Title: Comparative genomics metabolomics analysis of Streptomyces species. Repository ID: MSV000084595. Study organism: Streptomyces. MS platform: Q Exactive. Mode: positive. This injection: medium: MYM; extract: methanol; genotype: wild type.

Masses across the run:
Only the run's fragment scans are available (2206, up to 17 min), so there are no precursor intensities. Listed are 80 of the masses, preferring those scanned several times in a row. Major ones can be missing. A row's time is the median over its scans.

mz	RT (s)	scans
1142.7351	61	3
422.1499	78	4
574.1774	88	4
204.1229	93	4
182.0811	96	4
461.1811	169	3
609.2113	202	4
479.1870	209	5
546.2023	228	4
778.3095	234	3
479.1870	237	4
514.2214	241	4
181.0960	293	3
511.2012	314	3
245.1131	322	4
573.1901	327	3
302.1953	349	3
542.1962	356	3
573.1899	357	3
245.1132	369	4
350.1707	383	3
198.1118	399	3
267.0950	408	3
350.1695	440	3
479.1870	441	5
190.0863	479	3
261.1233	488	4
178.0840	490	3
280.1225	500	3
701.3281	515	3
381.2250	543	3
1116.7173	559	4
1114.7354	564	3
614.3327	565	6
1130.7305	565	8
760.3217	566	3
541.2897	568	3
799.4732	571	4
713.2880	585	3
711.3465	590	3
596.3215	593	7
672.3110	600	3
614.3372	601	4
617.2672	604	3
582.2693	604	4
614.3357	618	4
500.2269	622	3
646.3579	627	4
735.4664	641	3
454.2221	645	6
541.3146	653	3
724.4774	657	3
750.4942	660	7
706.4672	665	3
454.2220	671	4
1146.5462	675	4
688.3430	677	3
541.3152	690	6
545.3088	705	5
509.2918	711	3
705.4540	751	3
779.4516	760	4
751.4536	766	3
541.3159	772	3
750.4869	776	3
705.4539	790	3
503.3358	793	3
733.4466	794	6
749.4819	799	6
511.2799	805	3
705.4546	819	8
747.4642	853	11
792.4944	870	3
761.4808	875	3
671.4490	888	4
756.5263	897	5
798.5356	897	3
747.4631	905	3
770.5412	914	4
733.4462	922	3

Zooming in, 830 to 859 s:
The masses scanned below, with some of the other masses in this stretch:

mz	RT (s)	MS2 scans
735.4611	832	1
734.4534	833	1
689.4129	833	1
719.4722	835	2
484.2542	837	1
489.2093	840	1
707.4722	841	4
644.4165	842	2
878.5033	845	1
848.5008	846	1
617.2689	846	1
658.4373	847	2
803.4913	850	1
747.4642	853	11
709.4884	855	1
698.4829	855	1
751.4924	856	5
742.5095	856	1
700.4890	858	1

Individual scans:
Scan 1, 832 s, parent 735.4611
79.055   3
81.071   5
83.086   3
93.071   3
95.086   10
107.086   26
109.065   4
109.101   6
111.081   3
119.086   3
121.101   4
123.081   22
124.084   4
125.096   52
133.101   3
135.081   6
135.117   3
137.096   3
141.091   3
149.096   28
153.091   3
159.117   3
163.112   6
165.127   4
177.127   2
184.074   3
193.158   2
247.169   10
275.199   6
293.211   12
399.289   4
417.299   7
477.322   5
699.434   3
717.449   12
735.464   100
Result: Tentative formulas, best first: C48H63O6+ 0.86. Top candidate: [M+H]+ of C48H62O6. Assuming C48H63O6+: assigned product ions: 477.322 C28H45O6+, 417.299 C26H41O4+, 399.289 C26H39O3+, 293.211 C18H29O3+, 247.169 C16H23O2+, 193.158 C13H21O+, 177.127 C12H17O+, 165.127 C11H17O+, 163.112 C11H15O+, 159.117 C12H15+, 153.091 C9H13O2+, 149.096 C10H13O+, 141.091 C8H13O2+, 137.096 C9H13O+, 135.117 C10H15+, 135.081 C9H11O+, 133.101 C10H13+, 125.096 C8H13O+, 123.081 C8H11O+, 121.101 C9H13+, 119.086 C9H11+, 111.081 C7H11O+, 109.101 C8H13+, 109.065 C7H9O+, 107.086 C8H11+, 95.086 C7H11+, 93.071 C7H9+, 83.086 C6H11+, 81.071 C6H9+, 79.055 C6H7+.

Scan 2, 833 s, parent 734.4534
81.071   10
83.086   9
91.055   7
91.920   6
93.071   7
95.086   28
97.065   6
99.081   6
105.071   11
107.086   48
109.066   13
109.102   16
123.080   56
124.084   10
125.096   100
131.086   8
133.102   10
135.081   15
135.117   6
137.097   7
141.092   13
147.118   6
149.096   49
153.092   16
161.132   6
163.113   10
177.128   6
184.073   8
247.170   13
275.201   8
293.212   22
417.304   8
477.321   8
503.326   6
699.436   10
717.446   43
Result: Fragments with one fitting formula: 161.132 C12H17+, 153.092 C9H13O2+, 149.096 C10H13O+, 141.092 C8H13O2+, 137.097 C9H13O+, 135.117 C10H15+, 135.081 C9H11O+, 133.102 C10H13+, 131.086 C10H11+, 125.096 C8H13O+, 123.080 C8H11O+, 107.086 C8H11+, 99.081 C6H11O+, 97.065 C6H9O+, 95.086 C7H11+.

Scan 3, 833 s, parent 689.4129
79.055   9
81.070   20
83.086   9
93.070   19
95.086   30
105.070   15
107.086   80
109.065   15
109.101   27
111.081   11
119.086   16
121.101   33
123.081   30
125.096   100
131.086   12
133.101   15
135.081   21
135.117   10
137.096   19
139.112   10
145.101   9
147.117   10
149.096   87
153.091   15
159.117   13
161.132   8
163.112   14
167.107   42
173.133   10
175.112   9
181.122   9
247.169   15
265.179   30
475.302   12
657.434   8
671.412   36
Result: Fragments with one fitting formula: 173.133 C13H17+, 163.112 C11H15O+, 161.132 C12H17+, 159.117 C12H15+, 149.096 C10H13O+, 147.117 C11H15+, 145.101 C11H13+, 139.112 C9H15O+, 137.096 C9H13O+, 135.117 C10H15+, 135.081 C9H11O+, 133.101 C10H13+, 131.086 C10H11+, 125.096 C8H13O+, 123.081 C8H11O+, 121.101 C9H13+, 119.086 C9H11+, 111.081 C7H11O+, 109.101 C8H13+, 109.065 C7H9O+, 107.086 C8H11+, 105.070 C8H9+, 95.086 C7H11+, 93.070 C7H9+, 83.086 C6H11+, 81.070 C6H9+, 79.055 C6H7+.

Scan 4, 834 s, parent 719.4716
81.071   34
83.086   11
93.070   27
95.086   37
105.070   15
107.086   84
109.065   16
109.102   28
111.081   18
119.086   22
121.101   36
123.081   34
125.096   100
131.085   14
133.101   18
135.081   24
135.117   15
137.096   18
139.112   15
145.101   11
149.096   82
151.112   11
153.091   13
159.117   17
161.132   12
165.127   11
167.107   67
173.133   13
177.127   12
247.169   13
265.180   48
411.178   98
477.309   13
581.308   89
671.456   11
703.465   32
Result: Best ion formula, uncertain: C41H67O10+.
Fragment ions: 81.071 C6H9+; 83.086 C6H11+; 93.070 C7H9+; 95.086 C7H11+; 105.070 C8H9+; 107.086 C8H11+; 109.065 C7H9O+; 109.102 C8H13+; 111.081 C7H11O+; 119.086 C9H11+; 121.101 C9H13+; 123.081 C8H11O+; 125.096 C8H13O+; 131.085 C10H11+; 133.101 C10H13+; 135.081 C9H11O+; 135.117 C10H15+; 137.096 C9H13O+; 139.112 C9H15O+; 145.101 C11H13+; 149.096 C10H13O+; 151.112 C10H15O+; 153.091 C9H13O2+; 159.117 C12H15+; 161.132 C12H17+; 165.127 C11H17O+; 167.107 C10H15O2+; 173.133 C13H17+; 177.127 C12H17O+; 247.169 C16H23O2+; 265.180 C16H25O3+

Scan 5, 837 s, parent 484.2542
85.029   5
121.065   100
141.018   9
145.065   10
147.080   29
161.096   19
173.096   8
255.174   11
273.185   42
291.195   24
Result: Best ion formula, uncertain: C24H38NO9+. This ion alone may not settle the call.
Fragment ions: 85.029 C4H5O2+; 121.065 C8H9O+; 141.018 C6H5O4+; 145.065 C10H9O+; 147.080 C10H11O+; 161.096 C11H13O+; 173.096 C12H13O+; 255.174 C18H23O+; 273.185 C18H25O2+; 291.195 C18H27O3+

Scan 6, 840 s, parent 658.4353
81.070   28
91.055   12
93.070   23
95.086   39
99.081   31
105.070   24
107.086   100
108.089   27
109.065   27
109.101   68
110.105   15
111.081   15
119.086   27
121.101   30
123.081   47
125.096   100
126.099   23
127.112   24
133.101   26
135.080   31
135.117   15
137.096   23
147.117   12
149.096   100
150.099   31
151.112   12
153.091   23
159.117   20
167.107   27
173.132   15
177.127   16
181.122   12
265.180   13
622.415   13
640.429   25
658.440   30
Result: Tentative formulas, best first: C31H64NO13+ 0.32. Losses from the precursor: 2 H2O to 622.415. Fragments with one fitting formula: 173.132 C13H17+, 159.117 C12H15+, 151.112 C10H15O+, 149.096 C10H13O+, 147.117 C11H15+, 137.096 C9H13O+, 135.117 C10H15+, 135.080 C9H11O+, 133.101 C10H13+, 127.112 C8H15O+, 125.096 C8H13O+, 123.081 C8H11O+, 121.101 C9H13+, 119.086 C9H11+, 111.081 C7H11O+, 109.101 C8H13+, 109.065 C7H9O+, 107.086 C8H11+, 105.070 C8H9+, 99.081 C6H11O+, 95.086 C7H11+, 93.070 C7H9+, 91.055 C7H7+, 81.070 C6H9+.

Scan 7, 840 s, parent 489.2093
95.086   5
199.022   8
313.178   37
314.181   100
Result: Best ion formula, uncertain: C24H34NaO9+. Some main peaks are unassigned, so the spectrum may be mixed.

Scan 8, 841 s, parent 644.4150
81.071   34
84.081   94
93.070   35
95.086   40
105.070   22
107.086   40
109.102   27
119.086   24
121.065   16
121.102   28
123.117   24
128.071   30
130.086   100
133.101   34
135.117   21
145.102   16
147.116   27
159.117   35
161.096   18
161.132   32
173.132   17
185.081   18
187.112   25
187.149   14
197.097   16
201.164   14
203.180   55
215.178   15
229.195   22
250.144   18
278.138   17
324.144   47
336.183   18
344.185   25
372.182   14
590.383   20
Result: Composition C37H58NO8+; not identified further.
Fragment ions: 81.071 C6H9+; 84.081 C5H10N+; 93.070 C7H9+; 95.086 C7H11+; 105.070 C8H9+; 107.086 C8H11+; 109.102 C8H13+; 119.086 C9H11+; 121.065 C8H9O+; 121.102 C9H13+; 123.117 C9H15+; 128.071 C6H10NO2+; 130.086 C6H12NO2+; 133.101 C10H13+; 135.117 C10H15+; 145.102 C11H13+; 147.116 C11H15+; 159.117 C12H15+; 161.096 C11H13O+; 161.132 C12H17+; 173.132 C13H17+; 185.081 C9H13O4+; 187.112 C13H15O+; 187.149 C14H19+; 197.097 C14H13O+; 201.164 C15H21+; 203.180 C15H23+; 229.195 C17H25+; 250.144 C14H20NO3+; 278.138 C15H20NO4+; 324.144 C16H22NO6+; 344.185 C20H26NO4+; 372.182 C21H26NO5+

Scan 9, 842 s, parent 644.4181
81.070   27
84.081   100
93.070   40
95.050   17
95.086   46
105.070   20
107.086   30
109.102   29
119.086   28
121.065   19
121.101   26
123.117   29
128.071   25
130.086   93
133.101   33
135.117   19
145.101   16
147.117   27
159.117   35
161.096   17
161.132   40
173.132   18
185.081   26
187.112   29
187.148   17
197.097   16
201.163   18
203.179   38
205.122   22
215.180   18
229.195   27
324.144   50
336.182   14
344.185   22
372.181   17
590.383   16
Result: Composition C37H58NO8+; not identified further.
Fragment ions: 81.070 C6H9+; 84.081 C5H10N+; 93.070 C7H9+; 95.050 C6H7O+; 95.086 C7H11+; 105.070 C8H9+; 107.086 C8H11+; 109.102 C8H13+; 119.086 C9H11+; 121.065 C8H9O+; 121.101 C9H13+; 123.117 C9H15+; 128.071 C6H10NO2+; 130.086 C6H12NO2+; 133.101 C10H13+; 135.117 C10H15+; 145.101 C11H13+; 147.117 C11H15+; 159.117 C12H15+; 161.096 C11H13O+; 161.132 C12H17+; 173.132 C13H17+; 185.081 C9H13O4+; 187.112 C13H15O+; 187.148 C14H19+; 197.097 C14H13O+; 201.163 C15H21+; 203.179 C15H23+; 205.122 C13H17O2+; 215.180 C16H23+; 229.195 C17H25+; 324.144 C16H22NO6+; 336.182 C18H26NO5+; 344.185 C20H26NO4+; 372.181 C21H26NO5+; 590.383 C37H52NO5+ (3 H2O lost)

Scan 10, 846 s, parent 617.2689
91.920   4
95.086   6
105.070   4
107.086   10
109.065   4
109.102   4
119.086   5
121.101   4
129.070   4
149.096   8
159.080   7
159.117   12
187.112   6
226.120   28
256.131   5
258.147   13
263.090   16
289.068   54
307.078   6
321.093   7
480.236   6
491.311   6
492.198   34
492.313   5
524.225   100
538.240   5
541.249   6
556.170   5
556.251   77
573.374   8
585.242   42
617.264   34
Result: Fragments with one fitting formula: 159.117 C12H15+, 159.080 C11H11O+, 149.096 C10H13O+, 119.086 C9H11+, 107.086 C8H11+, 95.086 C7H11+.

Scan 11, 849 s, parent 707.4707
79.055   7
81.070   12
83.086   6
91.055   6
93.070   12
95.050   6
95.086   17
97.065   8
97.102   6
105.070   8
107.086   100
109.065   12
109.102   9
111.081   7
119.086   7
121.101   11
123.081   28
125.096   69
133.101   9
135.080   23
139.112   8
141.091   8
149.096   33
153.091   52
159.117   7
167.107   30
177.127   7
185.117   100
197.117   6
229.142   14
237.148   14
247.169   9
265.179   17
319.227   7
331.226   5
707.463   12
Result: C40H67O10+; most likely C40H66O10 as [M+H]+. No structure assigned.
Fragment ions: 79.055 C6H7+; 81.070 C6H9+; 83.086 C6H11+; 91.055 C7H7+; 93.070 C7H9+; 95.050 C6H7O+; 95.086 C7H11+; 97.065 C6H9O+; 97.102 C7H13+; 105.070 C8H9+; 107.086 C8H11+; 109.065 C7H9O+; 109.102 C8H13+; 111.081 C7H11O+; 119.086 C9H11+; 121.101 C9H13+; 123.081 C8H11O+; 125.096 C8H13O+; 133.101 C10H13+; 135.080 C9H11O+; 139.112 C9H15O+; 141.091 C8H13O2+; 149.096 C10H13O+; 153.091 C9H13O2+; 159.117 C12H15+; 167.107 C10H15O2+; 177.127 C12H17O+; 185.117 C10H17O3+; 197.117 C11H17O3+; 237.148 C14H21O3+; 247.169 C16H23O2+; 265.179 C16H25O3+; 319.227 C20H31O3+; 331.226 C21H31O3+
Possible structures (probability): Nigericin, COC1CC(CC2CCC(C)C(C(C)C(=O)O)O2)OC2(OC(C)(C3CCC(C)(C4OC(C5OC(O)(CO)C(C)CC5C)CC4C)O3)CC2C)C1C as [M+H-H2O]+ (16%); COC1CC(CC2CCC(C)C(C(C)C(=O)O)O2)OC2(OC(C)(C3CCC(C)(C4OC(C5OC(C=O)C(C)CC5C)CC4C)O3)CC2C)C1C as [M+H]+ (5%); COC(=O)C(C)C1OC(CC2CC(O)C(C)C3(O2)OC(C)(C2CCC(C)(C4OC(C5OC(C=O)C(C)CC5C)CC4C)O2)CC3C)CCC1C as [M+H]+ (in silico) (4%); not listed (75%)

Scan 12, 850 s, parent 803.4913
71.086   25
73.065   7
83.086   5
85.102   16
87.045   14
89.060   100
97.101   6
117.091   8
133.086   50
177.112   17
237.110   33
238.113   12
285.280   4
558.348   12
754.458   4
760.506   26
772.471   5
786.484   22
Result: C43H72NaO12+; most likely C43H72O12 as [M+Na]+. No structure assigned. This ion alone may not settle the call.
Fragment ions: 71.086 C5H11+; 73.065 C4H9O+; 83.086 C6H11+; 85.102 C6H13+; 87.045 C4H7O2+; 97.101 C7H13+; 117.091 C6H13O2+; 237.110 C11H18NaO4+

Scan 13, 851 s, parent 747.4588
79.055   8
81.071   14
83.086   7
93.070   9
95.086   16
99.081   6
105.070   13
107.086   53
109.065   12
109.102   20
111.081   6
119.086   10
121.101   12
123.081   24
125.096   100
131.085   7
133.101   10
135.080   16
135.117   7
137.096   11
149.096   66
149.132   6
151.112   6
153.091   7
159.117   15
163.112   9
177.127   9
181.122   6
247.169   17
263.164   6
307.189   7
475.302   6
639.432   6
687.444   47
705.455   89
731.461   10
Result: Fragments with one fitting formula: 163.112 C11H15O+, 159.117 C12H15+, 153.091 C9H13O2+, 151.112 C10H15O+, 149.132 C11H17+, 149.096 C10H13O+, 137.096 C9H13O+, 135.117 C10H15+, 135.080 C9H11O+, 133.101 C10H13+, 131.085 C10H11+, 125.096 C8H13O+, 123.081 C8H11O+, 121.101 C9H13+, 119.086 C9H11+, 111.081 C7H11O+, 109.102 C8H13+, 109.065 C7H9O+, 107.086 C8H11+, 105.070 C8H9+, 99.081 C6H11O+, 95.086 C7H11+, 93.070 C7H9+, 83.086 C6H11+, 81.071 C6H9+, 79.055 C6H7+.

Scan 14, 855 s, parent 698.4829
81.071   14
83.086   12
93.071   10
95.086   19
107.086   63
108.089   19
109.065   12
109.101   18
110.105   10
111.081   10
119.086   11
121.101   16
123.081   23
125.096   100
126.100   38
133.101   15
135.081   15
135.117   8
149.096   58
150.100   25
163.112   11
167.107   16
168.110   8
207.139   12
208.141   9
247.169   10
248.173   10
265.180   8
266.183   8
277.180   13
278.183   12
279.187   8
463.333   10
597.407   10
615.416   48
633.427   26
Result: C38H68NO10+; most likely C38H64O10 as [M+NH4]+. No structure assigned.
Fragment ions: 81.071 C6H9+; 83.086 C6H11+; 93.071 C7H9+; 95.086 C7H11+; 107.086 C8H11+; 109.065 C7H9O+; 109.101 C8H13+; 111.081 C7H11O+; 119.086 C9H11+; 121.101 C9H13+; 123.081 C8H11O+; 125.096 C8H13O+; 133.101 C10H13+; 135.081 C9H11O+; 135.117 C10H15+; 149.096 C10H13O+; 163.112 C11H15O+; 167.107 C10H15O2+; 207.139 C13H19O2+; 247.169 C16H23O2+; 265.180 C16H25O3+; 277.180 C17H25O3+

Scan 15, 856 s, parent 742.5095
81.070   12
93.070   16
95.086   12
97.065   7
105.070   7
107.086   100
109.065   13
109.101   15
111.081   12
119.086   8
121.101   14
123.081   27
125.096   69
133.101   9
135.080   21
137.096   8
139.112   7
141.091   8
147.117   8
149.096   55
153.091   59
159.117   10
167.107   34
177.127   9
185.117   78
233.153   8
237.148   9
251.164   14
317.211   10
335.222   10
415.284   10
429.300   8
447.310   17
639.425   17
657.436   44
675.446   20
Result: Likely Nigericin, COC1CC(CC2CCC(C)C(C(C)C(=O)O)O2)OC2(OC(C)(C3CCC(C)(C4OC(C5OC(O)(CO)C(C)CC5C)CC4C)O3)CC2C)C1C or a close isomer (C40H68O11, [M+NH4]+).
Fragment ions: 81.070 C6H9+; 93.070 C7H9+; 95.086 C7H11+; 97.065 C6H9O+; 105.070 C8H9+; 107.086 C8H11+; 109.065 C7H9O+; 109.101 C8H13+; 111.081 C7H11O+; 119.086 C9H11+; 121.101 C9H13+; 123.081 C8H11O+; 125.096 C8H13O+; 133.101 C10H13+; 135.080 C9H11O+; 137.096 C9H13O+; 139.112 C9H15O+; 141.091 C8H13O2+; 147.117 C11H15+; 149.096 C10H13O+; 153.091 C9H13O2+; 159.117 C12H15+; 167.107 C10H15O2+; 177.127 C12H17O+; 185.117 C10H17O3+; 233.153 C15H21O2+; 237.148 C14H21O3+; 251.164 C15H23O3+; 317.211 C20H29O3+; 335.222 C20H31O4+; 447.310 C27H43O5+; 639.425 C39H59O7+; 657.436 C39H61O8+; 675.446 C39H63O9+
Possible structures for C40H68O11 [M+NH4]+ (probability): Nigericin, COC1CC(CC2CCC(C)C(C(C)C(=O)O)O2)OC2(OC(C)(C3CCC(C)(C4OC(C5OC(O)(CO)C(C)CC5C)CC4C)O3)CC2C)C1C (50%); Abierixin, COC1CC(CC(O)CCC(C)C=C(C)C(=O)O)OC2(OC(C)(C3CCC(C)(C4OC(C5OC(O)(CO)C(C)CC5C)CC4C)O3)CC2C)C1C (12%); CC1CC(C)C(O)(CO)OC1C1CC(C)C(C2(C)CCC(C3(C)CC(C)C4(OC(CC5CCC(C)C(C(C)C(=O)O)O5)CC(CO)C4C)O3)O2)O1 (4%); not listed (34%)

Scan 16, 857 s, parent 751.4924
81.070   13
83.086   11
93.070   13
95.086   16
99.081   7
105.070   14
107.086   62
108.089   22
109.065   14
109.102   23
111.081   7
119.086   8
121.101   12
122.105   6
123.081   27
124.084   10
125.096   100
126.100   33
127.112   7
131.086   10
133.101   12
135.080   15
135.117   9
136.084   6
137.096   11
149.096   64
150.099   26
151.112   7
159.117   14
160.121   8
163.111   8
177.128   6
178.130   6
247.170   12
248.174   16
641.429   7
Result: Tentative formulas, best first: C49H67O6+ 0.34. Fragments with one fitting formula: 163.111 C11H15O+, 159.117 C12H15+, 151.112 C10H15O+, 149.096 C10H13O+, 137.096 C9H13O+, 135.117 C10H15+, 135.080 C9H11O+, 133.101 C10H13+, 131.086 C10H11+, 127.112 C8H15O+, 125.096 C8H13O+, 123.081 C8H11O+, 121.101 C9H13+, 119.086 C9H11+, 111.081 C7H11O+, 109.102 C8H13+, 109.065 C7H9O+, 107.086 C8H11+, 105.070 C8H9+, 99.081 C6H11O+, 95.086 C7H11+, 93.070 C7H9+, 83.086 C6H11+, 81.070 C6H9+.

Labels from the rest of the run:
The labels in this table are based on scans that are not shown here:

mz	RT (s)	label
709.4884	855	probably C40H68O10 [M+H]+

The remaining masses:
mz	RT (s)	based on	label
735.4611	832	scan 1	not assigned
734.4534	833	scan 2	not assigned
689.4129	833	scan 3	not assigned
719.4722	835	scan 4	tentatively C41H67O10+
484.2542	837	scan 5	tentatively C24H38NO9+
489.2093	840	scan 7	tentatively C24H34NaO9+ (the spectrum may be mixed)
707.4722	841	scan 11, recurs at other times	probably C40H66O10 [M+H]+ (perhaps background, or a peak's tail)
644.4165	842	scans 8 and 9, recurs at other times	C37H58NO8+ (perhaps background, or a peak's tail)
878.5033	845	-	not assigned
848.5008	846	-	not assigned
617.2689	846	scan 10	not assigned
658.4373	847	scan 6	not assigned
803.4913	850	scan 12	probably C43H72O12 [M+Na]+
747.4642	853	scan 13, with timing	probably [M+Na]+ of the molecule that gives 742.5095 (likely Nigericin or an isomer)
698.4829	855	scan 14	probably C38H64O10 [M+NH4]+
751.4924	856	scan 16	not assigned
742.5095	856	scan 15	likely Nigericin or an isomer, C40H68O11 [M+NH4]+
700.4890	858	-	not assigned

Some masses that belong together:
- At 856 s, 2 masses probably come from one molecule, likely Nigericin or an isomer (C40H68O11): 742.5095 [M+NH4]+ and 747.4642 [M+Na]+.